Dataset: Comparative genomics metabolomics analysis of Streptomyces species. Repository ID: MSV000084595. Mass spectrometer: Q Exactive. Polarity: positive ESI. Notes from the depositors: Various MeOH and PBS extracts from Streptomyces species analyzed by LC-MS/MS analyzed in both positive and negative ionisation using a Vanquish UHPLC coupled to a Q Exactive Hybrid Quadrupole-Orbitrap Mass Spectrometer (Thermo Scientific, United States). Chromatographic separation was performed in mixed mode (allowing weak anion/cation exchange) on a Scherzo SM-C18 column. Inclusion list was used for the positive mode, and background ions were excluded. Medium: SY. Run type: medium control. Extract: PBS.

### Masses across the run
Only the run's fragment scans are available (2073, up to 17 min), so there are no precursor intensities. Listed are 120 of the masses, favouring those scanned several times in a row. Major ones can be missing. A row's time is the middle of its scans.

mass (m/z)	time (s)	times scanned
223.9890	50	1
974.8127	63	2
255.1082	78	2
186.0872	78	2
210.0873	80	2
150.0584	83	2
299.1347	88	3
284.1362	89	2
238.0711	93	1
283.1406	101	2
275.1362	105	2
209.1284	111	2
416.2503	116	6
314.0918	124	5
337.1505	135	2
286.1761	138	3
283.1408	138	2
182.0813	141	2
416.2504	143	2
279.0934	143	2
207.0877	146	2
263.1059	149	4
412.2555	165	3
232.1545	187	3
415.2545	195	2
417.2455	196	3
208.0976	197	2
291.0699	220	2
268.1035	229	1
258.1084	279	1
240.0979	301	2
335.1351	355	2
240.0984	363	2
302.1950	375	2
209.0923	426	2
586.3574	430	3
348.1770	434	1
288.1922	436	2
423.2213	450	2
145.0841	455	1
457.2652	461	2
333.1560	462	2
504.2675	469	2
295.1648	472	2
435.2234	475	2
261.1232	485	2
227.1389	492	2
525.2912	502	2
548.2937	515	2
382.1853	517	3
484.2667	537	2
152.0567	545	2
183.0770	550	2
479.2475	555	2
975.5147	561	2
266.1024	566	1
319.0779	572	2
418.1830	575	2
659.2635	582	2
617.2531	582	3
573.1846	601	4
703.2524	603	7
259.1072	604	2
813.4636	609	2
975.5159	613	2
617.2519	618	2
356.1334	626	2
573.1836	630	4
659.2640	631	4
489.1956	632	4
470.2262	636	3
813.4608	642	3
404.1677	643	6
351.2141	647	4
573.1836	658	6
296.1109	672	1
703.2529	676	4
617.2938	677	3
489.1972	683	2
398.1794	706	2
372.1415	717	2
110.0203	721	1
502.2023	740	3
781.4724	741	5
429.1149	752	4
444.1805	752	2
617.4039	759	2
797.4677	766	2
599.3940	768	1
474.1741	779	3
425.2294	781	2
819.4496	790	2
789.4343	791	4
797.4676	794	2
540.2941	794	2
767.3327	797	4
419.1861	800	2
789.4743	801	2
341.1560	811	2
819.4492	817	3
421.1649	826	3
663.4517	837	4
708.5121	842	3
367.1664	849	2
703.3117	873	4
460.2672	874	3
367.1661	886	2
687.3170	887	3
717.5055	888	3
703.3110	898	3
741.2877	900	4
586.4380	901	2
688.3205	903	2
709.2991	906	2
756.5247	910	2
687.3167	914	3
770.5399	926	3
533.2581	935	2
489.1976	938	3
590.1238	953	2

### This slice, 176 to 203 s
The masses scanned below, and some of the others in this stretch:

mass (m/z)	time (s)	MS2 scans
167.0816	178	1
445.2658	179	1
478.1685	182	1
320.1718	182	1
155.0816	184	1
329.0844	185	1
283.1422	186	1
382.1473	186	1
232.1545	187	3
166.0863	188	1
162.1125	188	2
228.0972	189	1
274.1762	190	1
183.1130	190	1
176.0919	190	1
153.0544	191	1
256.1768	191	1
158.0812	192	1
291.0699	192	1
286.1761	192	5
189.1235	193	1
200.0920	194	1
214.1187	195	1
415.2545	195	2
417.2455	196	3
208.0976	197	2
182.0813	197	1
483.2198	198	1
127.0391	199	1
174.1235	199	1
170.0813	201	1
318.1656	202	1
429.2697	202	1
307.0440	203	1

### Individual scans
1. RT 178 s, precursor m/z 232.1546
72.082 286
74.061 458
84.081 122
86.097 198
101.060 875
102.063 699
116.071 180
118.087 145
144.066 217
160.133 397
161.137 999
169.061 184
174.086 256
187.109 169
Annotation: Composition C11H22NO4+; not identified further. Likely class: Carboxylic acids and derivatives.
Peaks:
  m/z 72.082 C4H10N+ (loss of C7H12O4)
  m/z 74.061 C3H8NO+ (loss of C8H14O3)
  m/z 84.081 C5H10N+ (loss of C6H12O4)
  m/z 86.097 C5H12N+ (loss of C6H10O4)
  m/z 101.060 C5H9O2+ (loss of C6H13NO2)
  m/z 116.071 C5H10NO2+ (loss of C6H12O2)
  m/z 118.087 C5H12NO2+ (loss of C6H10O2)
  m/z 144.066 C6H10NO3+ (loss of C5H12O)
  m/z 160.133 C8H18NO2+ (loss of C3H4O2)

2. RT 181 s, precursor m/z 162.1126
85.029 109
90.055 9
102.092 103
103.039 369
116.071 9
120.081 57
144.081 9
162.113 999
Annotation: Composition C7H16NO3+; not identified further.
Peaks:
  m/z 85.029 C4H5O2+
  m/z 102.092 C5H12NO+ (loss of C2H4O2)
  m/z 103.039 C4H7O3+ (loss of C3H9N)
  m/z 162.113 precursor

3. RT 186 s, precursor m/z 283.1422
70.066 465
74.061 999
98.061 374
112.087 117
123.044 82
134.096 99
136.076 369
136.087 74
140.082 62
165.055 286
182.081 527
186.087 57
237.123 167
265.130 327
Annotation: Small ions: 136.087 C7H10N3+, 136.076 C8H10NO+, 134.096 C9H12N+, 123.044 C7H7O2+, 112.087 C5H10N3+, 98.061 C5H8NO+, 74.061 C3H8NO+, 70.066 C4H8N+. Possible markers: 136.076 (tyrosine immonium), 70.066 (proline immonium). Formula: undetermined. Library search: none.

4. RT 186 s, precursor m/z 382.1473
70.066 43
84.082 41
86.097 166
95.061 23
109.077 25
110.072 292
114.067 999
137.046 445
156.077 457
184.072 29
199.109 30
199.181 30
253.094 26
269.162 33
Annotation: Small ions: 156.077 C6H10N3O2+, 137.046 C5H5N4O+, 114.067 C4H8N3O+, 110.072 C5H8N3+, 86.097 C5H12N+. Possible markers: 110.072 (histidine immonium). Formula: undetermined. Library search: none.

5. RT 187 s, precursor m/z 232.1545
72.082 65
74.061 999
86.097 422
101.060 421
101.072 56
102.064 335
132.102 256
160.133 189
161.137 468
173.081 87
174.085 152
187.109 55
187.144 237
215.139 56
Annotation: Composition C11H22NO4+; not identified further. Likely class: Carboxylic acids and derivatives.
Peaks:
  m/z 72.082 C4H10N+ (loss of C7H12O4)
  m/z 74.061 C3H8NO+ (loss of C8H14O3)
  m/z 86.097 C5H12N+ (loss of C6H10O4)
  m/z 101.060 C5H9O2+ (loss of C6H13NO2)
  m/z 132.102 C6H14NO2+ (loss of C5H8O2)
  m/z 160.133 C8H18NO2+ (loss of C3H4O2)
  m/z 173.081 C8H13O4+ (loss of C3H9N)

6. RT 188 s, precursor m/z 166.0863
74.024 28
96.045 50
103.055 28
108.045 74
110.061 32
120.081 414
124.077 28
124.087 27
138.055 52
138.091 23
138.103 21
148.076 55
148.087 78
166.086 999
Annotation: Composition C9H12NO2+; not identified further.
Peaks:
  m/z 74.024 C2H4NO2+ (loss of C7H8)
  m/z 96.045 C5H6NO+ (loss of C4H6O)
  m/z 103.055 C8H7+ (loss of CH5NO2)
  m/z 108.045 C6H6NO+ (loss of C3H6O)
  m/z 110.061 C6H8NO+ (loss of C3H4O)
  m/z 120.081 C8H10N+ (loss of CH2O2)
  m/z 124.077 C7H10NO+ (loss of C2H2O)
  m/z 138.055 C7H8NO2+ (loss of C2H4)
  m/z 138.091 C8H12NO+ (loss of CO)
  m/z 148.076 C9H10NO+ (loss of H2O)
  m/z 166.086 precursor

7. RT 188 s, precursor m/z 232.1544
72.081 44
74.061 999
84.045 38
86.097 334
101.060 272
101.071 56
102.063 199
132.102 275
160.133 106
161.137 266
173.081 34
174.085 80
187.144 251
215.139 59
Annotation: Composition C11H22NO4+; not identified further. Likely class: Carboxylic acids and derivatives.
Peaks:
  m/z 72.081 C4H10N+ (loss of C7H12O4)
  m/z 74.061 C3H8NO+ (loss of C8H14O3)
  m/z 86.097 C5H12N+ (loss of C6H10O4)
  m/z 101.060 C5H9O2+ (loss of C6H13NO2)
  m/z 132.102 C6H14NO2+ (loss of C5H8O2)
  m/z 160.133 C8H18NO2+ (loss of C3H4O2)

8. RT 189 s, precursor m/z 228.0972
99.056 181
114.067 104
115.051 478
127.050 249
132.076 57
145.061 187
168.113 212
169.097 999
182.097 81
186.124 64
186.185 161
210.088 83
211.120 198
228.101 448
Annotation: Neutral losses: C5H7NO3 to 99.056. Candidate ion formulas, none certain: C9H14N3O4+, score 0.68. The first would be C9H13N3O4 as [M+H]+. If C9H14N3O4+: fragments: 210.088 C9H12N3O3+, 169.097 C8H13N2O2+, 145.061 C5H9N2O3+, 132.076 C4H10N3O2+, 127.050 C5H7N2O2+, 115.051 C4H7N2O2+, 114.067 C4H8N3O+, 99.056 C4H7N2O+. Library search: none.

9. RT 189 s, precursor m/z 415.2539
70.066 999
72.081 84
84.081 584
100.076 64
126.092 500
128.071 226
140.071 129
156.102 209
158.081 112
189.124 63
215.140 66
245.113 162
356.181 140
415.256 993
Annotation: Ion formula probably C19H35N4O6+.
Peaks:
  m/z 70.066 C4H8N+
  m/z 72.081 C4H10N+
  m/z 84.081 C5H10N+
  m/z 100.076 C5H10NO+
  m/z 126.092 C7H12NO+
  m/z 128.071 C6H10NO2+
  m/z 140.071 C7H10NO2+
  m/z 156.102 C8H14NO2+
  m/z 158.081 C7H12NO3+
  m/z 189.124 C8H17N2O3+
  m/z 215.140 C10H19N2O3+
  m/z 245.113 C10H17N2O5+ (loss of C9H18N2O)
  m/z 356.181 C16H26N3O6+ (loss of C3H9N)
  m/z 415.256 precursor

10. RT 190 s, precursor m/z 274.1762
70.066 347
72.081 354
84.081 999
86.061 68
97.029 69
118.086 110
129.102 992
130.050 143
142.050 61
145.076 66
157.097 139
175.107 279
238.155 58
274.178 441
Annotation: C12H24N3O4+; most likely C12H23N3O4 as [M+H]+. No structure assigned.
Peaks:
  m/z 70.066 C4H8N+
  m/z 72.081 C4H10N+
  m/z 84.081 C5H10N+ (loss of C7H14N2O4)
  m/z 86.061 C4H8NO+ (loss of C8H16N2O3)
  m/z 97.029 C5H5O2+ (loss of C7H19N3O2)
  m/z 118.086 C5H12NO2+ (loss of C7H12N2O2)
  m/z 129.102 C6H13N2O+ (loss of C6H11NO3)
  m/z 130.050 C5H8NO3+ (loss of C7H16N2O)
  m/z 142.050 C6H8NO3+ (loss of C6H16N2O)
  m/z 145.076 C9H9N2+
  m/z 157.097 C7H13N2O2+ (loss of C5H11NO2)
  m/z 175.107 C7H15N2O3+ (loss of C5H9NO)
  m/z 238.155 C12H20N3O2+ (loss of 2 H2O)
  m/z 274.178 precursor
Chance of each structure for C12H23N3O4 [M+H]+:
  CC(C)C(NC(=O)C(CCCCN)NC=O)C(=O)O (in silico) 14%
  Gly-Val-Val, CC(C)C(NC(=O)C(NC(=O)CN)C(C)C)C(=O)O 7%
  CC(C)C(NC(=O)C(N)CCCCNC=O)C(=O)O (in silico) 6%
  something else 73%

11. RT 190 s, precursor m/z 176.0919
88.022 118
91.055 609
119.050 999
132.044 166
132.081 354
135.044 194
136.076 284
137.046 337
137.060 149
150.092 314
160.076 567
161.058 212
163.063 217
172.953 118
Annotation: Ion formula probably C7H14NO4+. Some main peaks are unassigned, so the spectrum may be mixed.

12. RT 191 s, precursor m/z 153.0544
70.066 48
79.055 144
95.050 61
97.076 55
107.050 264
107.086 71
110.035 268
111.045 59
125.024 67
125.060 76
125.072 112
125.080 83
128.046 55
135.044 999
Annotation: C8H9O3+; most likely C8H8O3 as [M+H]+. No structure assigned.
Peaks:
  m/z 79.055 C6H7+ (loss of C2H2O3)
  m/z 95.050 C6H7O+ (loss of C2H2O2)
  m/z 107.050 C7H7O+ (loss of CH2O2)
  m/z 111.045 C6H7O2+ (loss of C2H2O)
  m/z 125.024 C6H5O3+ (loss of C2H4)
  m/z 125.060 C7H9O2+ (loss of CO)
  m/z 135.044 C8H7O2+ (loss of H2O)

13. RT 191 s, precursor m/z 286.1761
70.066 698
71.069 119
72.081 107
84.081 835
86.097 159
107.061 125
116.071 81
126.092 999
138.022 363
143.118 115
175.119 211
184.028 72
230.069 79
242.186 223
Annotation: Ion formula probably C13H24N3O4+. Likely class: Carboxylic acids and derivatives.
Peaks:
  m/z 70.066 C4H8N+
  m/z 72.081 C4H10N+
  m/z 84.081 C5H10N+
  m/z 86.097 C5H12N+
  m/z 107.061 C6H7N2+ (loss of C7H17NO4)
  m/z 116.071 C5H10NO2+ (loss of C8H14N2O2)
  m/z 126.092 C7H12NO+ (loss of C6H12N2O3)
  m/z 143.118 C7H15N2O+ (loss of C6H9NO3)
  m/z 242.186 C12H24N3O2+ (loss of CO2)

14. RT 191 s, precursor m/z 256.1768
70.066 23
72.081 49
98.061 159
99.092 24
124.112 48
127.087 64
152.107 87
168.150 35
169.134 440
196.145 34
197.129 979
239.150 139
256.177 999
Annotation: C11H22N5O2+; most likely C11H21N5O2 as [M+H]+. No structure assigned. Likely class: Carboxylic acids and derivatives.
Peaks:
  m/z 72.081 C4H10N+ (loss of C7H12N4O2)
  m/z 98.061 C5H8NO+ (loss of C6H14N4O)
  m/z 124.112 C8H14N+ (loss of C3H8N4O2)
  m/z 127.087 C6H11N2O+ (loss of C5H11N3O)
  m/z 152.107 C9H14NO+ (loss of C2H8N4O)
  m/z 169.134 C9H17N2O+ (loss of C2H5N3O)
  m/z 197.129 C10H17N2O2+ (loss of CH5N3)
  m/z 239.150 C11H19N4O2+ (loss of NH3)
  m/z 256.177 precursor
Chance of each structure for C11H21N5O2 [M+H]+:
  CC(C)C1NC(=O)C(CCCNC(=N)N)NC1=O (in silico) 20%
  something else 80%

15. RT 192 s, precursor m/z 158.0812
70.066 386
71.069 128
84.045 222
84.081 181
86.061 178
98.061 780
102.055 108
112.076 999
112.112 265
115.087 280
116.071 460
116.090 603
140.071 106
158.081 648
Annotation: Composition C7H12NO3+; not identified further.
Peaks:
  m/z 70.066 C4H8N+ (loss of C3H4O3)
  m/z 84.045 C4H6NO+ (loss of C3H6O2)
  m/z 84.081 C5H10N+ (loss of C2H2O3)
  m/z 86.061 C4H8NO+ (loss of C3H4O2)
  m/z 98.061 C5H8NO+ (loss of C2H4O2)
  m/z 102.055 C4H8NO2+ (loss of C3H4O)
  m/z 112.076 C6H10NO+ (loss of CH2O2)
  m/z 116.071 C5H10NO2+ (loss of C2H2O)
  m/z 140.071 C7H10NO2+ (loss of H2O)
  m/z 158.081 precursor

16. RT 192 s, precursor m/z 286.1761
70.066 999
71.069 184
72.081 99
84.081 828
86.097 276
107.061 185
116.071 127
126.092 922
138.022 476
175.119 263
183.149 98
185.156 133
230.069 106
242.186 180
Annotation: C13H24N3O4+; most likely C13H23N3O4 as [M+H]+. No structure assigned. Likely class: Carboxylic acids and derivatives.
Peaks:
  m/z 70.066 C4H8N+
  m/z 72.081 C4H10N+
  m/z 84.081 C5H10N+
  m/z 86.097 C5H12N+
  m/z 107.061 C6H7N2+ (loss of C7H17NO4)
  m/z 116.071 C5H10NO2+ (loss of C8H14N2O2)
  m/z 126.092 C7H12NO+ (loss of C6H12N2O3)
  m/z 183.149 C10H19N2O+ (loss of C3H5NO3)
  m/z 242.186 C12H24N3O2+ (loss of CO2)
Chance of each structure for C13H23N3O4 [M+H]+:
  Pro-Gly-Ile, CCC(C)C(NC(=O)CNC(=O)C1CCCN1)C(=O)O 14%
  Leu-Pro-Gly, CC(C)CC(N)C(=O)N1CCCC1C(=O)NCC(=O)O 7%
  Pro-Ile-Gly, CCC(C)C(NC(=O)C1CCCN1)C(=O)NCC(=O)O 4%
  something else 75%

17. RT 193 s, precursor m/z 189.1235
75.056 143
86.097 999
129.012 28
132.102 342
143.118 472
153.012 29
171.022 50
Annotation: C8H17N2O3+; most likely C8H16N2O3 as [M+H]+. No structure assigned. Likely class: Carboxylic acids and derivatives.
Peaks:
  m/z 75.056 C2H7N2O+ (loss of C6H10O2)
  m/z 86.097 C5H12N+ (loss of C3H5NO3)
  m/z 132.102 C6H14NO2+ (loss of C2H3NO)
  m/z 143.118 C7H15N2O+ (loss of CH2O2)
Chance of each structure for C8H16N2O3 [M+H]+:
  Gly-Ile, CCC(C)C(NC(=O)CN)C(=O)O 16%
  Gly-Leu, CC(C)CC(NC(=O)CN)C(=O)O 12%
  something else 72%

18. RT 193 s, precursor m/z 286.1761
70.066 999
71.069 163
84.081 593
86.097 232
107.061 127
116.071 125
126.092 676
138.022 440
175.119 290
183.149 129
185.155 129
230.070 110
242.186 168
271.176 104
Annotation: C13H24N3O4+; most likely C13H23N3O4 as [M+H]+. No structure assigned. Likely class: Carboxylic acids and derivatives.
Peaks:
  m/z 70.066 C4H8N+
  m/z 84.081 C5H10N+
  m/z 86.097 C5H12N+
  m/z 107.061 C6H7N2+ (loss of C7H17NO4)
  m/z 116.071 C5H10NO2+ (loss of C8H14N2O2)
  m/z 126.092 C7H12NO+ (loss of C6H12N2O3)
  m/z 183.149 C10H19N2O+ (loss of C3H5NO3)
  m/z 242.186 C12H24N3O2+ (loss of CO2)
Chance of each structure for C13H23N3O4 [M+H]+:
  Pro-Gly-Ile, CCC(C)C(NC(=O)CNC(=O)C1CCCN1)C(=O)O 10%
  Pro-Ile-Gly, CCC(C)C(NC(=O)C1CCCN1)C(=O)NCC(=O)O 6%
  something else 84%

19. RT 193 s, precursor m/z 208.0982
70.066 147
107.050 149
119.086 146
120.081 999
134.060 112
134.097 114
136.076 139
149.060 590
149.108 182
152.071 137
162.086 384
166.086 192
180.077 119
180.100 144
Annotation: Small ions: 152.071 C8H10NO2+, 136.076 C8H10NO+, 134.097 C9H12N+, 120.081 C8H10N+, 119.086 C9H11+, 107.050 C7H7O+. Possible markers: 120.081 (phenylalanine immonium). Formula: undetermined. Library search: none.

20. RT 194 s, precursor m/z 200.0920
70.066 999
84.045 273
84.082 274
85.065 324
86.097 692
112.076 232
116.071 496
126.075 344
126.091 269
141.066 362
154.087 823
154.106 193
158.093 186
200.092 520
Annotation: Composition C9H14NO4+; not identified further.
Peaks:
  m/z 70.066 C4H8N+ (loss of C5H6O4)
  m/z 84.045 C4H6NO+ (loss of C5H8O3)
  m/z 84.082 C5H10N+ (loss of C4H4O4)
  m/z 85.065 C5H9O+ (loss of C4H5NO3)
  m/z 86.097 C5H12N+ (loss of C4H2O4)
  m/z 112.076 C6H10NO+ (loss of C3H4O3)
  m/z 116.071 C5H10NO2+ (loss of C4H4O2)
  m/z 126.091 C7H12NO+ (loss of C2H2O3)
  m/z 154.087 C8H12NO2+ (loss of CH2O2)
  m/z 200.092 precursor

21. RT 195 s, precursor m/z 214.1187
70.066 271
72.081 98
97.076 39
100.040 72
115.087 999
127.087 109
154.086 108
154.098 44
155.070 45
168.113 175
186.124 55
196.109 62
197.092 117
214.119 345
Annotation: C9H16N3O3+; most likely C9H15N3O3 as [M+H]+. No structure assigned. Likely class: Carboxylic acids and derivatives.
Peaks:
  m/z 70.066 C4H8N+ (loss of C5H8N2O3)
  m/z 72.081 C4H10N+ (loss of C5H6N2O3)
  m/z 100.040 C4H6NO2+ (loss of C5H10N2O)
  m/z 115.087 C5H11N2O+ (loss of C4H5NO2)
  m/z 127.087 C6H11N2O+ (loss of C3H5NO2)
  m/z 154.086 C8H12NO2+ (loss of CH4N2O)
  m/z 154.098 C7H12N3O+ (loss of C2H4O2)
  m/z 155.070 C8H11O3+ (loss of CH5N3)
  m/z 168.113 C8H14N3O+ (loss of CH2O2)
  m/z 186.124 C8H16N3O2+ (loss of CO)
  m/z 196.109 C9H14N3O2+ (loss of H2O)
  m/z 197.092 C9H13N2O3+ (loss of NH3)
  m/z 214.119 precursor

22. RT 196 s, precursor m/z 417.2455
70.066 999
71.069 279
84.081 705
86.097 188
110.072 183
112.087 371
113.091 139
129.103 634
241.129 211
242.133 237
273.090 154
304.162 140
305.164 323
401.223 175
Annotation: C17H33N6O6+; most likely C17H32N6O6 as [M+H]+. No structure assigned. Likely class: Polypeptides. A better scan would help confirm this.
Peaks:
  m/z 70.066 C4H8N+
  m/z 84.081 C5H10N+
  m/z 86.097 C5H12N+
  m/z 110.072 C5H8N3+
  m/z 112.087 C5H10N3+
  m/z 129.103 C6H13N2O+
  m/z 241.129 C10H17N4O3+ (loss of C7H16N2O3)
  m/z 304.162 C11H22N5O5+ (loss of C6H11NO)

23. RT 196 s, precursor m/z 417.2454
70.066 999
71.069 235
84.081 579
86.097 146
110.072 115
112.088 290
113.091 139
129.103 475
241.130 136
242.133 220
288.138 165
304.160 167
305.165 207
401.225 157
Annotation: C17H33N6O6+; most likely C17H32N6O6 as [M+H]+. No structure assigned. Likely class: Polypeptides. A better scan would help confirm this.
Peaks:
  m/z 70.066 C4H8N+
  m/z 84.081 C5H10N+
  m/z 86.097 C5H12N+
  m/z 110.072 C5H8N3+
  m/z 112.088 C5H10N3+
  m/z 129.103 C6H13N2O+
  m/z 241.130 C10H17N4O3+ (loss of C7H16N2O3)

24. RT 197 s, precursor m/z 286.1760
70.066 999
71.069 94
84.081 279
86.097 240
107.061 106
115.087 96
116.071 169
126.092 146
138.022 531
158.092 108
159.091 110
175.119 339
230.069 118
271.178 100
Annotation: C13H24N3O4+; most likely C13H23N3O4 as [M+H]+. No structure assigned. Likely class: Carboxylic acids and derivatives.
Peaks:
  m/z 70.066 C4H8N+
  m/z 84.081 C5H10N+
  m/z 86.097 C5H12N+
  m/z 107.061 C6H7N2+ (loss of C7H17NO4)
  m/z 115.087 C5H11N2O+ (loss of C8H13NO3)
  m/z 116.071 C5H10NO2+ (loss of C8H14N2O2)
  m/z 126.092 C7H12NO+ (loss of C6H12N2O3)
  m/z 158.092 C6H12N3O2+ (loss of C7H12O2)
  m/z 159.091 C10H11N2+
Chance of each structure for C13H23N3O4 [M+H]+:
  Pro-Gly-Ile, CCC(C)C(NC(=O)CNC(=O)C1CCCN1)C(=O)O 10%
  Leu-Pro-Gly, CC(C)CC(N)C(=O)N1CCCC1C(=O)NCC(=O)O 6%
  Pro-Ile-Gly, CCC(C)C(NC(=O)C1CCCN1)C(=O)NCC(=O)O 5%
  something else 79%

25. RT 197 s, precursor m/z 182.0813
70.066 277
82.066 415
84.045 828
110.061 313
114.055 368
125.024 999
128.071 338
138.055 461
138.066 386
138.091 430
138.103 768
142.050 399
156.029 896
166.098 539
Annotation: Composition C9H12NO3+; not identified further.
Peaks:
  m/z 70.066 C4H8N+ (loss of C5H4O3)
  m/z 82.066 C5H8N+ (loss of C4H4O3)
  m/z 84.045 C4H6NO+ (loss of C5H6O2)
  m/z 110.061 C6H8NO+ (loss of C3H4O2)
  m/z 114.055 C5H8NO2+ (loss of C4H4O)
  m/z 125.024 C6H5O3+ (loss of C3H7N)
  m/z 128.071 C6H10NO2+ (loss of C3H2O)
  m/z 138.055 C7H8NO2+ (loss of C2H4O)
  m/z 138.091 C8H12NO+ (loss of CO2)
  m/z 142.050 C6H8NO3+ (loss of C3H4)

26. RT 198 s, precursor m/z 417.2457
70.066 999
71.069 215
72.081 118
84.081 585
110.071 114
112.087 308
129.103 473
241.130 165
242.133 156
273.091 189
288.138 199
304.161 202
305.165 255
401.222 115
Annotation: Ion formula probably C17H33N6O6+. This spectrum alone may not be enough to confirm it.
Peaks:
  m/z 70.066 C4H8N+
  m/z 72.081 C4H10N+
  m/z 84.081 C5H10N+
  m/z 110.071 C5H8N3+
  m/z 112.087 C5H10N3+
  m/z 129.103 C6H13N2O+
  m/z 241.130 C10H17N4O3+ (loss of C7H16N2O3)
  m/z 304.161 C11H22N5O5+ (loss of C6H11NO)

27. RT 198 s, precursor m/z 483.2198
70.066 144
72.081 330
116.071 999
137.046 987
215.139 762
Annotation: Small ions: 137.046 C5H5N4O+, 116.071 C5H10NO2+, 72.081 C4H10N+, 70.066 C4H8N+. Candidate ion formulas, none certain: C20H31N6O8+, score 0.15. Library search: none.

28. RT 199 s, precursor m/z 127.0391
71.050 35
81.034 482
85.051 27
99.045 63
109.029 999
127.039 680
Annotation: Composition C6H7O3+; not identified further.
Peaks:
  m/z 81.034 C5H5O+ (loss of CH2O2)
  m/z 99.045 C5H7O2+ (loss of CO)
  m/z 109.029 C6H5O2+ (loss of H2O)
  m/z 127.039 precursor

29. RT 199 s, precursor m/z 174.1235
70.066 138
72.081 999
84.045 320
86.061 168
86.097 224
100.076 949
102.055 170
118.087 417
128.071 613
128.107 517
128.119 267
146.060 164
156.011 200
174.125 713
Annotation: C7H16N3O2+; most likely C7H15N3O2 as [M+H]+. No structure assigned.
Peaks:
  m/z 70.066 C4H8N+ (loss of C3H8N2O2)
  m/z 72.081 C4H10N+ (loss of C3H6N2O2)
  m/z 84.045 C4H6NO+ (loss of C3H10N2O)
  m/z 86.061 C4H8NO+ (loss of C3H8N2O)
  m/z 86.097 C5H12N+ (loss of C2H4N2O2)
  m/z 100.076 C5H10NO+ (loss of C2H6N2O)
  m/z 102.055 C4H8NO2+ (loss of C3H8N2)
  m/z 118.087 C5H12NO2+ (loss of C2H4N2)
  m/z 128.071 C6H10NO2+ (loss of CH6N2)
  m/z 128.119 C6H14N3+ (loss of CH2O2)
  m/z 174.125 precursor
Chance of each structure for C7H15N3O2 [M+H]+:
  N-amidino-isoleucine, CCC(C)C(NC(=N)N)C(=O)O 17%
  CN=C(N)NC(C(=O)O)C(C)C (in silico) 10%
  N-amidino-leucine, CC(C)CC(NC(=N)N)C(=O)O 5%
  CC(C)C(C(=O)O)N(C)C(=N)N (in silico) 4%
  NIO, CC(=N)NCCCC(N)C(=O)O 3%
  something else 61%

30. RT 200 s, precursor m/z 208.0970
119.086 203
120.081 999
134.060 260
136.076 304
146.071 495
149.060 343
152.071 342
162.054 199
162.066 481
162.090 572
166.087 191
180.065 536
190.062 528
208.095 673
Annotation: Composition C11H14NO3+; not identified further.
Peaks:
  m/z 119.086 C9H11+ (loss of C2H3NO3)
  m/z 120.081 C8H10N+ (loss of C3H4O3)
  m/z 134.060 C8H8NO+ (loss of C3H6O2)
  m/z 136.076 C8H10NO+ (loss of C3H4O2)
  m/z 149.060 C9H9O2+ (loss of C2H5NO)
  m/z 152.071 C8H10NO2+ (loss of C3H4O)
  m/z 166.087 C9H12NO2+ (loss of C2H2O)
  m/z 180.065 C9H10NO3+ (loss of C2H4)
  m/z 208.095 precursor

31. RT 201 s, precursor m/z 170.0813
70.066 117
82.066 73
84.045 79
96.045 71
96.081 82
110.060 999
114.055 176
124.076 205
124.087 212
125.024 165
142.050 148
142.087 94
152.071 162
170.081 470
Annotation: C8H12NO3+; most likely C8H11NO3 as [M+H]+. No structure assigned.
Peaks:
  m/z 70.066 C4H8N+ (loss of C4H4O3)
  m/z 82.066 C5H8N+ (loss of C3H4O3)
  m/z 84.045 C4H6NO+ (loss of C4H6O2)
  m/z 96.045 C5H6NO+ (loss of C3H6O2)
  m/z 96.081 C6H10N+ (loss of C2H2O3)
  m/z 110.060 C6H8NO+ (loss of C2H4O2)
  m/z 114.055 C5H8NO2+ (loss of C3H4O)
  m/z 124.076 C7H10NO+ (loss of CH2O2)
  m/z 125.024 C6H5O3+ (loss of C2H7N)
  m/z 142.050 C6H8NO3+ (loss of C2H4)
  m/z 142.087 C7H12NO2+ (loss of CO)
  m/z 152.071 C8H10NO2+ (loss of H2O)
  m/z 170.081 precursor

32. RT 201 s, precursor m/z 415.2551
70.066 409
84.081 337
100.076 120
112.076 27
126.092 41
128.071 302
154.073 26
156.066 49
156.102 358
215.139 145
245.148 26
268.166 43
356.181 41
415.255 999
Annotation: Ion formula probably C19H35N4O6+.
Peaks:
  m/z 70.066 C4H8N+
  m/z 84.081 C5H10N+
  m/z 100.076 C5H10NO+
  m/z 112.076 C6H10NO+
  m/z 126.092 C7H12NO+
  m/z 128.071 C6H10NO2+
  m/z 156.066 C7H10NO3+
  m/z 156.102 C8H14NO2+
  m/z 215.139 C10H19N2O3+
  m/z 268.166 C13H22N3O3+ (loss of C6H13NO3)
  m/z 356.181 C16H26N3O6+ (loss of C3H9N)
  m/z 415.255 precursor

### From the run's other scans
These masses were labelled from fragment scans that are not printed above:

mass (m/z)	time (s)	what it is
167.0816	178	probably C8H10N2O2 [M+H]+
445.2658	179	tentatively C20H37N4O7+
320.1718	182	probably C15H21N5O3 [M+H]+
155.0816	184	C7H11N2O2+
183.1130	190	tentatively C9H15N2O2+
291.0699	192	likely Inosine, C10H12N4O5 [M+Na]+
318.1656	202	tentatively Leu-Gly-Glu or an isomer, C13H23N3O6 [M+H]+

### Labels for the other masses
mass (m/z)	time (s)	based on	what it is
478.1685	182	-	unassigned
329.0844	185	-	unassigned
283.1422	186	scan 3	unassigned
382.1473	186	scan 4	unassigned
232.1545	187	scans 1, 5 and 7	C11H22NO4+
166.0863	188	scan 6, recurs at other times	C9H12NO2+ (perhaps background, or a peak's tail)
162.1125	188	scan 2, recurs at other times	C7H16NO3+ (perhaps background, or a peak's tail)
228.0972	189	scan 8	unassigned
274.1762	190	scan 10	probably C12H23N3O4 [M+H]+
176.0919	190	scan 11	tentatively C7H14NO4+ (the spectrum may be mixed)
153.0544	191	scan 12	probably C8H8O3 [M+H]+
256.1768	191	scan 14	probably C11H21N5O2 [M+H]+
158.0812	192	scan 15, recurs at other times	C7H12NO3+ (perhaps background, or a peak's tail)
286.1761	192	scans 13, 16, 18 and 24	probably C13H23N3O4 [M+H]+
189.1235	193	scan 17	probably C8H16N2O3 [M+H]+
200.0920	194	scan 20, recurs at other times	C9H14NO4+ (perhaps background, or a peak's tail)
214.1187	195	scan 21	probably C9H15N3O3 [M+H]+
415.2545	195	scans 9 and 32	tentatively C19H35N4O6+
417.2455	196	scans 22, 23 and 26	probably C17H32N6O6 [M+H]+
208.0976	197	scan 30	C11H14NO3+
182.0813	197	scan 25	C9H12NO3+
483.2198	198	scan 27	unassigned
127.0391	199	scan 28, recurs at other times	C6H7O3+ (perhaps background, or a peak's tail)
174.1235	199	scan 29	probably C7H15N3O2 [M+H]+
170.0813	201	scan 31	probably C8H11NO3 [M+H]+
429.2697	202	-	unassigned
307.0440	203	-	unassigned